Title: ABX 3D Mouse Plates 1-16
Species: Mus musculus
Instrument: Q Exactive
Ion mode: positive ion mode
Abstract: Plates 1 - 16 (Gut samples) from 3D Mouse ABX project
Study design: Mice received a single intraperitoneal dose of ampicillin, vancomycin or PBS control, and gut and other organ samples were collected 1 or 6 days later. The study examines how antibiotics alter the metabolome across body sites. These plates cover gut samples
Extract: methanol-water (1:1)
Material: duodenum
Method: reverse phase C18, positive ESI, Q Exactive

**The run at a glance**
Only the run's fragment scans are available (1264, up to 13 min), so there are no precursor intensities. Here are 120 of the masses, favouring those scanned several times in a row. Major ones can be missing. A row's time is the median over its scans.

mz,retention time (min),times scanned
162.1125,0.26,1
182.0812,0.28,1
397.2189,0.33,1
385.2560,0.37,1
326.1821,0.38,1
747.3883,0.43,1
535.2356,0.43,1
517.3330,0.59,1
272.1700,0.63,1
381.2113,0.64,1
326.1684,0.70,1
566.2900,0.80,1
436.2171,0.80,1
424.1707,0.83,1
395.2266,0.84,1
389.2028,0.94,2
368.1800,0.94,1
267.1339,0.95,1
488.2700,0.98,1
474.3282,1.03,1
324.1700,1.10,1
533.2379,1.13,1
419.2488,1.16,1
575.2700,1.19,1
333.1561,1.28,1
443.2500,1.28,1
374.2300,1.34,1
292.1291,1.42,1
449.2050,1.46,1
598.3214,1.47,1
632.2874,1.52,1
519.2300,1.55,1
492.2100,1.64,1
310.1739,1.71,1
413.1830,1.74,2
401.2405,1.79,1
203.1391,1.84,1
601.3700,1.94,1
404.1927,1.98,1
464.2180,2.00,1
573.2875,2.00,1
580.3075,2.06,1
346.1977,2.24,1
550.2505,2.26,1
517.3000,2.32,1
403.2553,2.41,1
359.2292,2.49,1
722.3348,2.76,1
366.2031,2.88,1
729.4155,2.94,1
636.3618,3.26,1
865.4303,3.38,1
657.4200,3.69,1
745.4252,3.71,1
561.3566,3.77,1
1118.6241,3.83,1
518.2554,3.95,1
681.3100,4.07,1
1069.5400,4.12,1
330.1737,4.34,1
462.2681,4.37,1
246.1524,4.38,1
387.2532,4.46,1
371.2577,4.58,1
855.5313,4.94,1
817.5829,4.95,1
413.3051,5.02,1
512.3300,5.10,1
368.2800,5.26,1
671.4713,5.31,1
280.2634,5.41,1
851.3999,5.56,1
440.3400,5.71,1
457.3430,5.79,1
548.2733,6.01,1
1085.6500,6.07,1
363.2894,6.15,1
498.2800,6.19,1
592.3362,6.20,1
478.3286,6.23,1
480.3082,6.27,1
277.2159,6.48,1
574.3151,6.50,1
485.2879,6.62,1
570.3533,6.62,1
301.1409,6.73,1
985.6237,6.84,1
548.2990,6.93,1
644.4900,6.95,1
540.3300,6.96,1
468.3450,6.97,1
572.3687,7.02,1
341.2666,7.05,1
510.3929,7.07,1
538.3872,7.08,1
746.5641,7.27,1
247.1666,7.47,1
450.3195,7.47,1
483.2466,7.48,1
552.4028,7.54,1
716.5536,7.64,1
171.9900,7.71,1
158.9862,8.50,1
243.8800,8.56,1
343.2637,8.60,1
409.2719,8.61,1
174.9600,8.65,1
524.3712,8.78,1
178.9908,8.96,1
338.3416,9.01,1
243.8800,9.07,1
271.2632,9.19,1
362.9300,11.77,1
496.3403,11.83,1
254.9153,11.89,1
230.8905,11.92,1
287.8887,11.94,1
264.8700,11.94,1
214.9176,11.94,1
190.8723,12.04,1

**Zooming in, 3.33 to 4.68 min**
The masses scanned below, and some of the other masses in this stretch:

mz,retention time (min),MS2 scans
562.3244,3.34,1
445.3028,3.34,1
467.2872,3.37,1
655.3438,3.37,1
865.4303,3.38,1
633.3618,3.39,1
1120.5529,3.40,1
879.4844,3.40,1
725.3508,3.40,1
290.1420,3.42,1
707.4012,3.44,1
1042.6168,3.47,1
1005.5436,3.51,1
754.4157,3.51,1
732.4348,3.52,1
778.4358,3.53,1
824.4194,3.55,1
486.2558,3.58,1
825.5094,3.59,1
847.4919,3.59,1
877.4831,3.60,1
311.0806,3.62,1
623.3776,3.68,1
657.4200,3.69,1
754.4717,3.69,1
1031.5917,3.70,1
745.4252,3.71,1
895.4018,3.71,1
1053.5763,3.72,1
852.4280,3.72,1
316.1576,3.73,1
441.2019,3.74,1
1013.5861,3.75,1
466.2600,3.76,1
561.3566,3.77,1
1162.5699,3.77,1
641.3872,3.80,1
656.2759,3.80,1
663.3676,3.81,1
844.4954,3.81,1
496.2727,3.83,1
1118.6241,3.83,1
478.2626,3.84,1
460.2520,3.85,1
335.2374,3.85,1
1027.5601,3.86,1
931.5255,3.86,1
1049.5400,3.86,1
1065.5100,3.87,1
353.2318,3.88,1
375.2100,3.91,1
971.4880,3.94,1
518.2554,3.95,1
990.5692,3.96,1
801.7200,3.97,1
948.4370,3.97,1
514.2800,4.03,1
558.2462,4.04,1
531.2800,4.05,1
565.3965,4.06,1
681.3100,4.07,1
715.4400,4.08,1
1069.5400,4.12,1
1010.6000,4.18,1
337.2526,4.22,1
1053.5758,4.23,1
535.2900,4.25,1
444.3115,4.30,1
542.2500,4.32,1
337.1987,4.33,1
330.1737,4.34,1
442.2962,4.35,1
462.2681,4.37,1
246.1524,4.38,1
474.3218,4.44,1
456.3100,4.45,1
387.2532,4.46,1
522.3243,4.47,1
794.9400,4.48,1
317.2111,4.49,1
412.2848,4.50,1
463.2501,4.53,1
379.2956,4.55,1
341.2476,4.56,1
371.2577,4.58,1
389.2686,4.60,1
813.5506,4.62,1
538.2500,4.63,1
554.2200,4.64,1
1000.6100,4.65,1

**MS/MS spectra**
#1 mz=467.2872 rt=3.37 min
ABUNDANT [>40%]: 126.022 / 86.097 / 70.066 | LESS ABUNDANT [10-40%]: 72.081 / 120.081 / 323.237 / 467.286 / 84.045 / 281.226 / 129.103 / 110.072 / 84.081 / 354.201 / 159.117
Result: Ion formula probably C23H39N4O6+. This ion alone may not settle the call.
Peak formulas, by exact mass:
- 70.066 C4H8N+
- 72.081 C4H10N+
- 84.045 C4H6NO+
- 84.081 C5H10N+
- 86.097 C5H12N+
- 110.072 C5H8N3+
- 120.081 C8H10N+
- 159.117 C12H15+
- 281.226 C21H29+ (loss of C2H10N4O6)
- 323.237 C21H29N3+•
- 467.286 C23H39N4O6+ (precursor)

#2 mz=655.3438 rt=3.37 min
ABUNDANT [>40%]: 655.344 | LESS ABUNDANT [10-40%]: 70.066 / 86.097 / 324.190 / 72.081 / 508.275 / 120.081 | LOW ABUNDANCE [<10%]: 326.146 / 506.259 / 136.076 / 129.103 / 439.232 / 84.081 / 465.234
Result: C31H48N6NaO8+; most likely C31H48N6O8 as [M+Na]+. No structure assigned. This ion alone may not settle the call.
Peak formulas, by exact mass:
- 70.066 C4H8N+
- 72.081 C4H10N+
- 84.081 C5H10N+
- 86.097 C5H12N+
- 120.081 C8H10N+
- 136.076 C8H10NO+
- 326.146 C13H20N5O5+
- 506.259 C22H37N5NaO7+ (loss of C9H11NO)
- 508.275 C22H39N5NaO7+ (loss of C9H9NO)
- 655.344 C31H48N6NaO8+ (precursor)

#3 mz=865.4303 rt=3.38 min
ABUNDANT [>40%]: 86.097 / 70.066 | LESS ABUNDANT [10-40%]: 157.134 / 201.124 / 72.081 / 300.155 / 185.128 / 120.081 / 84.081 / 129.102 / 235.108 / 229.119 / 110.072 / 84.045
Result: Ion formula probably C39H61N8O14+.
Peak formulas, by exact mass:
- 70.066 C4H8N+
- 72.081 C4H10N+
- 84.045 C4H6NO+
- 84.081 C5H10N+
- 86.097 C5H12N+
- 110.072 C5H8N3+
- 120.081 C8H10N+
- 157.134 C8H17N2O+
- 185.128 C9H17N2O2+
- 201.124 C9H17N2O3+
- 235.108 C12H15N2O3+
- 300.155 C13H22N3O5+

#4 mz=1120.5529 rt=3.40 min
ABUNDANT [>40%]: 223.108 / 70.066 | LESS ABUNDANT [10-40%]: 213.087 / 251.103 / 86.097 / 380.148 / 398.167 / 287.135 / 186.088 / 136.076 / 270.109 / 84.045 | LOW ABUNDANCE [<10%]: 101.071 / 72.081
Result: Low-mass fragments fit 136.076 C8H10NO+, 101.071 C4H9N2O+, 86.097 C5H12N+, 84.045 C4H6NO+, 72.081 C4H10N+, 70.066 C4H8N+. Often a marker: 136.076 (tyrosine immonium), 86.097 (leucine or isoleucine immonium), 70.066 (proline immonium); isomers are possible. Formula: undetermined. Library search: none.

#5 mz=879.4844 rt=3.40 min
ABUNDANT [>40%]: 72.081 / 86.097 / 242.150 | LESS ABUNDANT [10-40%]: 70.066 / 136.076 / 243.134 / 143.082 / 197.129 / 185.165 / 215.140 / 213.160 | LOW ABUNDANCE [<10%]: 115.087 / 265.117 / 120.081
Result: Ion formula probably C41H67N8O13+.
Peak formulas, by exact mass:
- 70.066 C4H8N+
- 72.081 C4H10N+
- 86.097 C5H12N+
- 115.087 C5H11N2O+
- 120.081 C8H10N+
- 136.076 C8H10NO+
- 143.082 C6H11N2O2+
- 185.165 C10H21N2O+
- 197.129 C10H17N2O2+
- 213.160 C11H21N2O2+
- 215.140 C10H19N2O3+
- 242.150 C11H20N3O3+
- 243.134 C11H19N2O4+

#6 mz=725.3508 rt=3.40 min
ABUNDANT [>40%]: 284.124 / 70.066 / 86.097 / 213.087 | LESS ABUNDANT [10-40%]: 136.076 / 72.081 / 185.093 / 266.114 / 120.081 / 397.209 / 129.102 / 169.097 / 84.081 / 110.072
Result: C36H49N6O10+; most likely C36H48N6O10 as [M+H]+. No structure assigned.
Peak formulas, by exact mass:
- 70.066 C4H8N+
- 72.081 C4H10N+
- 84.081 C5H10N+
- 86.097 C5H12N+
- 110.072 C5H8N3+
- 120.081 C8H10N+
- 136.076 C8H10NO+
- 169.097 C8H13N2O2+
- 185.093 C8H13N2O3+
- 213.087 C9H13N2O4+
- 266.114 C12H16N3O4+
- 284.124 C12H18N3O5+
Candidates for C36H48N6O10 [M+H]+, with the chance of each:
- 13% CCC(C)C(NC(=O)C(C)NC(=O)C1CCCN1C(=O)C(N)CC(=O)O)C(=O)NC(Cc1ccc(O)cc1)C(=O)NC(Cc1ccccc1)C(=O)O (in silico)
- 87% something else

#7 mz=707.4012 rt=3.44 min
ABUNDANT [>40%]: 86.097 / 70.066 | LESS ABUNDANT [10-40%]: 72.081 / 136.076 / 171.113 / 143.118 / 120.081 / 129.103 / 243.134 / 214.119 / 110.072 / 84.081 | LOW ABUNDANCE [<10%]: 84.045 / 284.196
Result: Low-mass fragments fit 171.113 C8H15N2O2+, 143.118 C7H15N2O+, 136.076 C8H10NO+, 120.081 C8H10N+, 110.072 C5H8N3+, 86.097 C5H12N+, 84.081 C5H10N+, 84.045 C4H6NO+, 72.081 C4H10N+, 70.066 C4H8N+. Often a marker: 136.076 (tyrosine immonium), 120.081 (phenylalanine immonium), 86.097 (leucine or isoleucine immonium); isomers are possible. Formula: undetermined. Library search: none.

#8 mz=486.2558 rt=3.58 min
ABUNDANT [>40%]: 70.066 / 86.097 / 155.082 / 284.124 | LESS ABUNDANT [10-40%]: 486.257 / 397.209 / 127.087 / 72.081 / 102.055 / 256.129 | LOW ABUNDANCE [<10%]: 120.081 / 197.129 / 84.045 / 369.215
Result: C21H36N5O8+; most likely C21H35N5O8 as [M+H]+. No structure assigned. Likely class: Polypeptides.
Peak formulas, by exact mass:
- 70.066 C4H8N+
- 72.081 C4H10N+
- 84.045 C4H6NO+
- 86.097 C5H12N+
- 102.055 C4H8NO2+
- 120.081 C8H10N+
- 127.087 C6H11N2O+
- 155.082 C7H11N2O2+
- 197.129 C10H17N2O2+
- 256.129 C11H18N3O4+
- 284.124 C12H18N3O5+
- 397.209 C18H29N4O6+ (loss of C3H7NO2)
- 486.257 C21H36N5O8+ (precursor)
Candidates for C21H35N5O8 [M+H]+, with the chance of each:
- 7% CCC(C)C(NC(=O)C(CCC(=O)O)NC(=O)CNC(=O)C1CCCN1)C(=O)NC(C)C(=O)O (in silico)
- 3% CC(C)CC(NC(=O)C(CCC(=O)O)NC(=O)CNC(=O)C1CCCN1)C(=O)NC(C)C(=O)O (in silico)
- 90% something else

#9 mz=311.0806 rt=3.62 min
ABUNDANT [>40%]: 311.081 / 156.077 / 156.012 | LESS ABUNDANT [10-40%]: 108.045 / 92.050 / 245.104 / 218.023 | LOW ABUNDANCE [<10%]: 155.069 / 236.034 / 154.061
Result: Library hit: Sulfadimethoxine; C12H14N4O4S; [M+H]+; COc1cc(NS(=O)(=O)c2ccc(N)cc2)nc(OC)n1. The spectrum does not separate it from Sulfadoxine (COc1ncnc(NS(=O)(=O)c2ccc(N)cc2)c1OC). Belongs to Benzenoids / Benzene and substituted derivatives.
Peak formulas, by exact mass:
- 92.050 C6H6N+
- 108.045 C6H6NO+
- 154.061 C6H8N3O2+ (loss of C6H7NO2S)
- 156.012 C6H6NO2S+ (loss of C6H9N3O2)
- 156.077 C6H10N3O2+ (loss of C6H5NO2S)
- 218.023 C6H8N3O4S+ (loss of C6H7N)
- 245.104 C12H13N4O2+ (loss of H2O2S)
- 311.081 C12H15N4O4S+ (precursor)

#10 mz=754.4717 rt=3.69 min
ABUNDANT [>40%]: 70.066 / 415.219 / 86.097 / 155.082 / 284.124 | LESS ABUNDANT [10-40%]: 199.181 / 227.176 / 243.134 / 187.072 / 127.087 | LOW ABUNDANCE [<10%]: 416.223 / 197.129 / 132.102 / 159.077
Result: C36H64N7O10+; most likely C36H63N7O10 as [M+H]+. No structure assigned.
Peak formulas, by exact mass:
- 70.066 C4H8N+
- 86.097 C5H12N+
- 127.087 C6H11N2O+
- 132.102 C6H14NO2+
- 155.082 C7H11N2O2+
- 159.077 C6H11N2O3+
- 187.072 C7H11N2O4+
- 197.129 C10H17N2O2+
- 199.181 C11H23N2O+
- 227.176 C12H23N2O2+
- 243.134 C11H19N2O4+
- 284.124 C12H18N3O5+
- 415.219 C18H31N4O7+

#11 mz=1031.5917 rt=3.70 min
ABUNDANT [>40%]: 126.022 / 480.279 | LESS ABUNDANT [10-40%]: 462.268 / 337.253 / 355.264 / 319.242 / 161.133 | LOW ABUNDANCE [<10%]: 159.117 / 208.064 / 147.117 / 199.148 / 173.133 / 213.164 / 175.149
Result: The ion is C52H91N2O14S2+. Likely class: Steroids and steroid derivatives.
Peak formulas, by exact mass:
- 126.022 C2H8NO3S+
- 147.117 C11H15+
- 159.117 C12H15+
- 161.133 C12H17+
- 173.133 C13H17+
- 175.149 C13H19+
- 199.148 C15H19+
- 208.064 C7H14NO4S+
- 213.164 C16H21+
- 355.264 C24H35O2+
- 462.268 C26H40NO4S+
- 480.279 C26H42NO5S+

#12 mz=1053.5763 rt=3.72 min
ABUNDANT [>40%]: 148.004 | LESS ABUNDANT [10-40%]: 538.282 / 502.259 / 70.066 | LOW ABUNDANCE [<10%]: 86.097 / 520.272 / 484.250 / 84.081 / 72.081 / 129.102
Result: The ion is C52H90N2NaO14S2+. Likely class: Steroids and steroid derivatives.
Peak formulas, by exact mass:
- 70.066 C4H8N+
- 72.081 C4H10N+
- 84.081 C5H10N+
- 86.097 C5H12N+
- 148.004 C2H7NNaO3S+
Candidates for C26H45NO7S [2M+Na]+, with the chance of each:
- 13% taurohyocholic acid, CC(CCC(=O)NCCS(=O)(=O)O)C1CCC2C3C(O)C(O)C4CC(O)CCC4(C)C3CCC12C
- 7% Taurocholic acid, CC(CCC(=O)NCCS(=O)(=O)O)C1CCC2C3C(O)CC4CC(O)CCC4(C)C3CC(O)C12C
- 80% something else

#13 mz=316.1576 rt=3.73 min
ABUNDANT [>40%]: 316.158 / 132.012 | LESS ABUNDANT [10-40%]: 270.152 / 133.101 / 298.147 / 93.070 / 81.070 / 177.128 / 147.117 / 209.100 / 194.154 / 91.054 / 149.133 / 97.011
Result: C15H26NO4S+; most likely C15H25NO4S as [M+H]+. No structure assigned. Likely class: Carboxylic acids and derivatives.
Peak formulas, by exact mass:
- 81.070 C6H9+
- 91.054 C7H7+
- 93.070 C7H9+
- 97.011 C5H5S+
- 132.012 C4H6NO2S+ (loss of C11H20O2)
- 133.101 C10H13+ (loss of C5H13NO4S)
- 147.117 C11H15+ (loss of C4H11NO4S)
- 149.133 C11H17+ (loss of C4H9NO4S)
- 177.128 C12H17O+ (loss of C3H9NO3S)
- 194.154 C12H20NO+ (loss of C3H6O3S)
- 209.100 C12H17OS+ (loss of C3H9NO3)
- 270.152 C14H24NO2S+ (loss of CH2O2)
- 298.147 C15H24NO3S+ (loss of H2O)
- 316.158 C15H26NO4S+ (precursor)
Candidates for C15H25NO4S [M+H]+, with the chance of each:
- 11% O=C(O)CCCCCCC=CCCC1NC(C(=O)O)CS1 (in silico)
- 89% something else

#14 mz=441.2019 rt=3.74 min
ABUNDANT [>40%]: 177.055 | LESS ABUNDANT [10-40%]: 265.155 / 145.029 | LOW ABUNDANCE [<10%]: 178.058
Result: [M+H]+ of Diferuloyl putrescine (C24H28N2O6); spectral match. COc1cc(C=CC(=O)NCCCCNC(=O)C=Cc2ccc(O)c(OC)c2)ccc1O. Belongs to Benzenoids > Phenols.
Peak formulas, by exact mass:
- 145.029 C9H5O2+
- 177.055 C10H9O3+ feruloyl acylium
- 265.155 C14H21N2O3+ (loss of C10H8O3)

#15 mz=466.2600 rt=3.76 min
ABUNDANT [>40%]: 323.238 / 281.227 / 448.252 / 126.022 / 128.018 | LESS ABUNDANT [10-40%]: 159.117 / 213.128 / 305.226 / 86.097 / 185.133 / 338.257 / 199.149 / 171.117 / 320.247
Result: The ion is best explained as C25H40NO5S+.
Peak formulas, by exact mass:
- 86.097 C5H12N+
- 126.022 C2H8NO3S+
- 159.117 C12H15+
- 171.117 C13H15+
- 185.133 C14H17+
- 199.149 C15H19+
- 213.128 C15H17O+
- 281.227 C21H29+ (loss of C4H11NO5S)
- 305.226 C23H29+
- 323.238 C23H31O+
- 448.252 C25H38NO4S+ (loss of H2O)

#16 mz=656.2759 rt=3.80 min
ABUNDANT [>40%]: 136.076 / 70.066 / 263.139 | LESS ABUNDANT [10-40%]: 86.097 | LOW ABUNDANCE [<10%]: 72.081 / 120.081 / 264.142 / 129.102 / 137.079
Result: The ion is C32H42N5O8S+. Likely class: Carboxylic acids and derivatives.
Peak formulas, by exact mass:
- 70.066 C4H8N+
- 72.081 C4H10N+
- 86.097 C5H12N+
- 120.081 C8H10N+
- 136.076 C8H10NO+
- 263.139 C14H19N2O3+

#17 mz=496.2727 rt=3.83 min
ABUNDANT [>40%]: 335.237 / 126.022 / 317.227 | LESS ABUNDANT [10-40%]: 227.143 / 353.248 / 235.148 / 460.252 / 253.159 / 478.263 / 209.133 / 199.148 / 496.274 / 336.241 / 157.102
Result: The ion is C26H42NO6S+. Likely class: Steroids and steroid derivatives.
Peak formulas, by exact mass:
- 126.022 C2H8NO3S+
- 157.102 C12H13+
- 199.148 C15H19+
- 209.133 C16H17+
- 227.143 C16H19O+
- 235.148 C18H19+
- 253.159 C18H21O+
- 317.227 C24H29+
- 335.237 C24H31O+
- 353.248 C24H33O2+
- 460.252 C26H38NO4S+ (loss of 2 H2O)
- 478.263 C26H40NO5S+ (loss of H2O)
- 496.274 C26H42NO6S+ (precursor)

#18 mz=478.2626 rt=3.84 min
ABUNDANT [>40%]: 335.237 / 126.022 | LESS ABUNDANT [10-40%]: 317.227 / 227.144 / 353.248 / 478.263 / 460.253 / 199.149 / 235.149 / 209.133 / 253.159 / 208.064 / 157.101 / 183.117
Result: The ion is C26H40NO5S+. Likely class: Steroids and steroid derivatives.
Peak formulas, by exact mass:
- 126.022 C2H8NO3S+
- 157.101 C12H13+
- 183.117 C14H15+
- 199.149 C15H19+
- 208.064 C7H14NO4S+
- 209.133 C16H17+
- 227.144 C16H19O+
- 235.149 C18H19+
- 253.159 C18H21O+
- 317.227 C24H29+
- 335.237 C24H31O+
- 353.248 C24H33O2+ (loss of C2H7NO3S)
- 460.253 C26H38NO4S+ (loss of H2O)
- 478.263 C26H40NO5S+ (precursor)

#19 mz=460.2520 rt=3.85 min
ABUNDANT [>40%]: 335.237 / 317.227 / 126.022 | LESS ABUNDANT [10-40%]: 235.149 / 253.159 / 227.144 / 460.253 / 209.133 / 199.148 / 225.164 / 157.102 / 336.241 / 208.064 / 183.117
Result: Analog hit: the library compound | CC(CCC(=O)NCCS(=O)(=O)O)C1CCC2C3C(O)CC4CC(=O)CCC4(C)C3CC(O)C12C | [M+H-2H2O]+ | delta -18.0106 | -H2O. That gives C26H38NO4S+. Treat the relationship as a lead only.
Peak formulas, by exact mass:
- 126.022 C2H8NO3S+
- 157.102 C12H13+
- 183.117 C14H15+
- 199.148 C15H19+
- 208.064 C7H14NO4S+
- 209.133 C16H17+
- 225.164 C17H21+
- 227.144 C16H19O+
- 235.149 C18H19+
- 253.159 C18H21O+
- 317.227 C24H29+
- 335.237 C24H31O+ (loss of C2H7NO3S)
- 460.253 C26H38NO4S+ (precursor)

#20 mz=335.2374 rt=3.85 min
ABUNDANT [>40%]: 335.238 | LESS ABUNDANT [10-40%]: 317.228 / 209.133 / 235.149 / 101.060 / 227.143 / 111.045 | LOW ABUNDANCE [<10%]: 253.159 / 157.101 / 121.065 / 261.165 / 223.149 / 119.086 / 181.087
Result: Level 4: C24H31O+.
Peak formulas, by exact mass:
- 119.086 C9H11+
- 121.065 C8H9O+
- 157.101 C12H13+ (loss of C12H18O)
- 209.133 C16H17+ (loss of C8H14O)
- 223.149 C17H19+ (loss of C7H12O)
- 227.143 C16H19O+ (loss of C8H12)
- 235.149 C18H19+ (loss of C6H12O)
- 253.159 C18H21O+ (loss of C6H10)
- 261.165 C20H21+ (loss of C4H10O)
- 317.228 C24H29+ (loss of H2O)
- 335.238 C24H31O+ (precursor)

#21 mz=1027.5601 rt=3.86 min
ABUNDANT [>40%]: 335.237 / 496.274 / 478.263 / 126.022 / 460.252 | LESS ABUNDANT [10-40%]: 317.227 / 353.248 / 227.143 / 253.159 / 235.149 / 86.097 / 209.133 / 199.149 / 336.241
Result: The ion is C52H87N2O14S2+. Likely class: Steroids and steroid derivatives.
Peak formulas, by exact mass:
- 86.097 C5H12N+
- 126.022 C2H8NO3S+
- 199.149 C15H19+
- 227.143 C16H19O+
- 460.252 C26H38NO4S+
- 478.263 C26H40NO5S+
- 496.274 C26H42NO6S+

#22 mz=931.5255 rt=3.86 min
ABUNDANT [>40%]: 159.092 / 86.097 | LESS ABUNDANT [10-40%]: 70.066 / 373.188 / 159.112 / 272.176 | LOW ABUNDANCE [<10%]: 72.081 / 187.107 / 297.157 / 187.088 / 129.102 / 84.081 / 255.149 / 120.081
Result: The ion is C44H71N10O12+.
Peak formulas, by exact mass:
- 70.066 C4H8N+
- 72.081 C4H10N+
- 84.081 C5H10N+
- 86.097 C5H12N+
- 120.081 C8H10N+
- 159.092 C10H11N2+
- 255.149 C16H19N2O+
- 272.176 C16H22N3O+

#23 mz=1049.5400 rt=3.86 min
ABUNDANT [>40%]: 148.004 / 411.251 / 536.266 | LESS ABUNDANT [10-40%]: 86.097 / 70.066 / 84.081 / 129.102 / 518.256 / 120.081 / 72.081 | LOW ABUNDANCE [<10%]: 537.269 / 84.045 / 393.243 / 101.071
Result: The ion is C52H86N2NaO14S2+. Likely class: Steroids and steroid derivatives.
Peak formulas, by exact mass:
- 70.066 C4H8N+
- 72.081 C4H10N+
- 84.045 C4H6NO+
- 84.081 C5H10N+
- 86.097 C5H12N+
- 101.071 C4H9N2O+
- 120.081 C8H10N+
- 148.004 C2H7NNaO3S+

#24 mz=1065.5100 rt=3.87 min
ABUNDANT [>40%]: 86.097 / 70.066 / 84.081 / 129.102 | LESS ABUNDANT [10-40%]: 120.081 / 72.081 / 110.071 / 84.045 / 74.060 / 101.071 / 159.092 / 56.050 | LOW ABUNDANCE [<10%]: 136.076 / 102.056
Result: Ion formula probably C52H86KN2O14S2+. This ion alone may not settle the call.
Peak formulas, by exact mass:
- 56.050 C3H6N+
- 70.066 C4H8N+
- 72.081 C4H10N+
- 74.060 C3H8NO+
- 84.045 C4H6NO+
- 84.081 C5H10N+
- 86.097 C5H12N+
- 101.071 C4H9N2O+
- 102.056 C4H8NO2+
- 120.081 C8H10N+
- 136.076 C8H10NO+
- 159.092 C10H11N2+

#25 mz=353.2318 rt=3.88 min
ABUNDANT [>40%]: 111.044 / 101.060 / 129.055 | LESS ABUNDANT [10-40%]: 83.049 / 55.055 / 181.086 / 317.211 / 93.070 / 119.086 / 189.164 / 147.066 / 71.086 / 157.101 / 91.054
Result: The ion is C20H33O5+.
Peak formulas, by exact mass:
- 55.055 C4H7+
- 71.086 C5H11+
- 83.049 C5H7O+
- 91.054 C7H7+
- 93.070 C7H9+
- 101.060 C5H9O2+
- 111.044 C6H7O2+
- 119.086 C9H11+
- 129.055 C6H9O3+
- 147.066 C6H11O4+
- 157.101 C12H13+
- 181.086 C10H13O3+ (loss of C10H20O2)
- 189.164 C14H21+ (loss of C6H12O5)
- 317.211 C20H29O3+ (loss of 2 H2O)

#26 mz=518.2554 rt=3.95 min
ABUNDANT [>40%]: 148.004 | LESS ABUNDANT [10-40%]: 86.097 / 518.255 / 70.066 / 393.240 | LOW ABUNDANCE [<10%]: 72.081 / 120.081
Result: C26H41NNaO6S+; most likely C26H41NO6S as [M+Na]+. No structure assigned. Likely class: Steroids and steroid derivatives.
Peak formulas, by exact mass:
- 70.066 C4H8N+
- 72.081 C4H10N+
- 86.097 C5H12N+
- 120.081 C8H10N+
- 148.004 C2H7NNaO3S+
- 393.240 C24H34NaO3+ (loss of C2H7NO3S)
- 518.255 C26H41NNaO6S+ (precursor)

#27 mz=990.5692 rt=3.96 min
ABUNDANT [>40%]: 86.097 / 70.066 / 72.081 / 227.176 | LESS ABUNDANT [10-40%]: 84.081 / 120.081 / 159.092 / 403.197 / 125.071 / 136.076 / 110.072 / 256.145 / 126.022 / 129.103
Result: The ion is C51H76N9O11+. Likely class: Polypeptides.
Peak formulas, by exact mass:
- 70.066 C4H8N+
- 72.081 C4H10N+
- 84.081 C5H10N+
- 86.097 C5H12N+
- 110.072 C5H8N3+
- 120.081 C8H10N+
- 125.071 C6H9N2O+
- 136.076 C8H10NO+
- 159.092 C10H11N2+
- 227.176 C12H23N2O2+
- 256.145 C15H18N3O+

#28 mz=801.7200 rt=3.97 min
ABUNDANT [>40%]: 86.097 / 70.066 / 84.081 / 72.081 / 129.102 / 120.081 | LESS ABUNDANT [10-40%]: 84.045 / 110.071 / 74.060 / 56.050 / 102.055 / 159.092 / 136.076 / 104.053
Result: Low-mass fragments fit 159.092 C10H11N2+, 136.076 C8H10NO+, 120.081 C8H10N+, 110.071 C5H8N3+, 102.055 C4H8NO2+, 86.097 C5H12N+, 84.081 C5H10N+, 84.045 C4H6NO+, 74.060 C3H8NO+, 72.081 C4H10N+, 70.066 C4H8N+, 56.050 C3H6N+. Often a marker: 159.092 (tryptophan immonium), 136.076 (tyrosine immonium), 120.081 (phenylalanine immonium); isomers are possible. Formula: undetermined. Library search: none.

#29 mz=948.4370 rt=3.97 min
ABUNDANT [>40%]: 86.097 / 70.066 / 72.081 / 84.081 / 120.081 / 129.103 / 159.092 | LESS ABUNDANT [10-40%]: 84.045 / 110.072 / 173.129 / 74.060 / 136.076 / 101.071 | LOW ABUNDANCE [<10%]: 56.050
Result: Low-mass fragments fit 173.129 C8H17N2O2+, 159.092 C10H11N2+, 136.076 C8H10NO+, 120.081 C8H10N+, 110.072 C5H8N3+, 101.071 C4H9N2O+, 86.097 C5H12N+, 84.081 C5H10N+, 84.045 C4H6NO+, 74.060 C3H8NO+, 72.081 C4H10N+, 70.066 C4H8N+, 56.050 C3H6N+. Often a marker: 159.092 (tryptophan immonium), 136.076 (tyrosine immonium), 120.081 (phenylalanine immonium); isomers are possible. Formula: undetermined. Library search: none.

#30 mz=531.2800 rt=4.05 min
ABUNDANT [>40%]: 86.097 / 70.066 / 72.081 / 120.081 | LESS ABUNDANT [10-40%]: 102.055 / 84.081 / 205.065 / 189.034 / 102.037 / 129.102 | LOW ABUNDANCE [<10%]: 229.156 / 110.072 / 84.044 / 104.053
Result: Ion formula probably C25H40N4NaO7+. This ion alone may not settle the call.
Peak formulas, by exact mass:
- 70.066 C4H8N+
- 72.081 C4H10N+
- 84.044 C4H6NO+
- 84.081 C5H10N+
- 86.097 C5H12N+
- 102.055 C4H8NO2+
- 110.072 C5H8N3+
- 120.081 C8H10N+
- 205.065 C15H9O+
- 229.156 C11H21N2O3+

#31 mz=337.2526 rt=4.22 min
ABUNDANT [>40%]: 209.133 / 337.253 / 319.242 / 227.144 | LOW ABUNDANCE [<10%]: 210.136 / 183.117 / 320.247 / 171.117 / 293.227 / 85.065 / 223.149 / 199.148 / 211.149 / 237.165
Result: Ion formula probably C24H33O+.
Peak formulas, by exact mass:
- 85.065 C5H9O+
- 171.117 C13H15+ (loss of C11H18O)
- 183.117 C14H15+ (loss of C10H18O)
- 199.148 C15H19+ (loss of C9H14O)
- 209.133 C16H17+ (loss of C8H16O)
- 211.149 C16H19+ (loss of C8H14O)
- 223.149 C17H19+ (loss of C7H14O)
- 227.144 C16H19O+ (loss of C8H14)
- 237.165 C18H21+ (loss of C6H12O)
- 293.227 C22H29+ (loss of C2H4O)
- 319.242 C24H31+ (loss of H2O)
- 337.253 C24H33O+ (precursor)

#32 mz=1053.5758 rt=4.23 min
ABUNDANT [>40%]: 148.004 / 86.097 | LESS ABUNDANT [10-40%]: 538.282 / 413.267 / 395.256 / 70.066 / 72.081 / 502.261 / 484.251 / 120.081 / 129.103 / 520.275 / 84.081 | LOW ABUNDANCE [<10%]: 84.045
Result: The ion is C52H90N2NaO14S2+. Likely class: Steroids and steroid derivatives.
Peak formulas, by exact mass:
- 70.066 C4H8N+
- 72.081 C4H10N+
- 84.045 C4H6NO+
- 84.081 C5H10N+
- 86.097 C5H12N+
- 120.081 C8H10N+
Candidates for C26H45NO7S [2M+Na]+, with the chance of each:
- 13% taurohyocholic acid, CC(CCC(=O)NCCS(=O)(=O)O)C1CCC2C3C(O)C(O)C4CC(O)CCC4(C)C3CCC12C
- 7% Taurocholic acid, CC(CCC(=O)NCCS(=O)(=O)O)C1CCC2C3C(O)CC4CC(O)CCC4(C)C3CC(O)C12C
- 80% something else

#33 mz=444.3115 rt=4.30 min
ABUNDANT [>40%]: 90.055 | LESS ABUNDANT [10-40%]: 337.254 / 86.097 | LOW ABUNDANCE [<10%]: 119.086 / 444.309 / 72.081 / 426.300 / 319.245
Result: The ion is C27H42NO4+. Likely class: Steroids and steroid derivatives.
Peak formulas, by exact mass:
- 72.081 C4H10N+
- 86.097 C5H12N+
- 90.055 C3H8NO2+
- 119.086 C9H11+
- 337.254 C24H33O+ (loss of C3H9NO3)
- 426.300 C27H40NO3+ (loss of H2O)
- 444.309 C27H42NO4+ (precursor)

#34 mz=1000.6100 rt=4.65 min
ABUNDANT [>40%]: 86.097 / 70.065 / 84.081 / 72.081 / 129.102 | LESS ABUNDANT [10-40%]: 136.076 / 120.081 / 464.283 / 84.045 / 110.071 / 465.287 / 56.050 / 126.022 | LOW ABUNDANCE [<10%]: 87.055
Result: Low-mass fragments fit 136.076 C8H10NO+, 120.081 C8H10N+, 110.071 C5H8N3+, 87.055 C3H7N2O+, 86.097 C5H12N+, 84.081 C5H10N+, 84.045 C4H6NO+, 72.081 C4H10N+, 70.065 C4H8N+, 56.050 C3H6N+. Often a marker: 136.076 (tyrosine immonium), 120.081 (phenylalanine immonium), 110.071 (histidine immonium); isomers are possible. Formula: undetermined. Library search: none.

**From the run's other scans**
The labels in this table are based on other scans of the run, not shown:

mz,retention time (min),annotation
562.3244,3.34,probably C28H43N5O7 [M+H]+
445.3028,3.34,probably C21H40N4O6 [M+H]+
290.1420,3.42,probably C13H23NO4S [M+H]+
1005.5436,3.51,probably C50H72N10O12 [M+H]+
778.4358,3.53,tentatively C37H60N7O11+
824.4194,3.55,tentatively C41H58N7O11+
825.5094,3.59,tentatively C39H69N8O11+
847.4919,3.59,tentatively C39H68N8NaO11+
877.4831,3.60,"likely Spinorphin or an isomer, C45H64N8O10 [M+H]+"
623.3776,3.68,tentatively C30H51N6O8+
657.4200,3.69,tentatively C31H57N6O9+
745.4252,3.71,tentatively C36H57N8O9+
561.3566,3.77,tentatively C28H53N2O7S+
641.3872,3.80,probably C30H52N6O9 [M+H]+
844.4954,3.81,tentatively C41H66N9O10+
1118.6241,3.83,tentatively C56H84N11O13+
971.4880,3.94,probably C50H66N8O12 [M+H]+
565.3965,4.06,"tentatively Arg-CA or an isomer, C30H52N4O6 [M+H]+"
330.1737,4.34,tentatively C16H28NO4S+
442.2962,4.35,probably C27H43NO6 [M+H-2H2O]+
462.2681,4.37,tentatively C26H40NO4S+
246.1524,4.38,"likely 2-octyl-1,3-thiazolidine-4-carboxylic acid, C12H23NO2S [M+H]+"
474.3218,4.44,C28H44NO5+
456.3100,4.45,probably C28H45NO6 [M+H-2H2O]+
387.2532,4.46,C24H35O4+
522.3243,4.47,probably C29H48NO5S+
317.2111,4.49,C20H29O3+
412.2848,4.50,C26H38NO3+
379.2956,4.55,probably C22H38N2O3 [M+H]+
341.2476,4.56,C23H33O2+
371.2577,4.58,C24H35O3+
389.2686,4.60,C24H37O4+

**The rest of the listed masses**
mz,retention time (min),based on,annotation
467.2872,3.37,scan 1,tentatively C23H39N4O6+
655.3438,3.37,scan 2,probably C31H48N6O8 [M+Na]+
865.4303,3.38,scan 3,tentatively C39H61N8O14+
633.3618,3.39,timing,probably [M+H]+ of the molecule that gives 655.3438 (C31H48N6O8)
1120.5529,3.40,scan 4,not assigned
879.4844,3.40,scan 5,tentatively C41H67N8O13+
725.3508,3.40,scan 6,probably C36H48N6O10 [M+H]+
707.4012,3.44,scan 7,not assigned
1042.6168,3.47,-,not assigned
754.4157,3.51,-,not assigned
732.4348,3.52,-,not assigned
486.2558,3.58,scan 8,probably C21H35N5O8 [M+H]+
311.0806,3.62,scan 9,"putatively Sulfadimethoxine or an isomer, C12H14N4O4S [M+H]+, often an added standard"
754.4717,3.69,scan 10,probably C36H63N7O10 [M+H]+
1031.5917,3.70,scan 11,C52H91N2O14S2+
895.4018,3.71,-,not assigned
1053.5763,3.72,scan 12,C52H90N2NaO14S2+
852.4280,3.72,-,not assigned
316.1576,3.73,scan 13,probably C15H25NO4S [M+H]+
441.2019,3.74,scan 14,"putatively Diferuloyl putrescine, C24H28N2O6 [M+H]+"
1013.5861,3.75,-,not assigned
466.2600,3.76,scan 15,C25H40NO5S+
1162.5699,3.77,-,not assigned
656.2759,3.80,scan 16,C32H42N5O8S+
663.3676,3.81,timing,probably [M+Na]+ of the molecule that gives 641.3872 (C30H52N6O9)
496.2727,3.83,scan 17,C26H42NO6S+
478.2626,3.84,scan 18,C26H40NO5S+
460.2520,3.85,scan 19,C26H38NO4S+
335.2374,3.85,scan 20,C24H31O+
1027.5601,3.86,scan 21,C52H87N2O14S2+
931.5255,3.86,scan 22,C44H71N10O12+
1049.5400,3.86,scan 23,C52H86N2NaO14S2+
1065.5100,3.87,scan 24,tentatively C52H86KN2O14S2+
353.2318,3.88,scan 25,C20H33O5+
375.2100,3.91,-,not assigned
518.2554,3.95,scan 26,probably C26H41NO6S [M+Na]+
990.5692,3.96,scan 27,C51H76N9O11+
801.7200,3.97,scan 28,not assigned
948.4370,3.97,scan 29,not assigned
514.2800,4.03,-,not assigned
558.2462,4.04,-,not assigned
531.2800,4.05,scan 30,tentatively C25H40N4NaO7+
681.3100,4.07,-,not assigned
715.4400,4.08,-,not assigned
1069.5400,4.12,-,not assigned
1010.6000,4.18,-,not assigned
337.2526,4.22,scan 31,tentatively C24H33O+
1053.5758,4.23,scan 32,C52H90N2NaO14S2+
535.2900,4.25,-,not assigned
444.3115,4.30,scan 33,C27H42NO4+
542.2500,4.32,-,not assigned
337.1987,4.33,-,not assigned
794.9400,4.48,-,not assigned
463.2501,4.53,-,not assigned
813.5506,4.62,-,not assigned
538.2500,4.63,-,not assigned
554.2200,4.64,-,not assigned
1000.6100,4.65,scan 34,not assigned

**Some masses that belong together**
- At 3.37 min, 2 masses probably come from one molecule, C31H48N6O8: 655.3438 [M+Na]+ and 633.3618 [M+H]+.
- At 3.80 min, 2 masses probably come from one molecule, C30H52N6O9: 641.3872 [M+H]+ and 663.3676 [M+Na]+.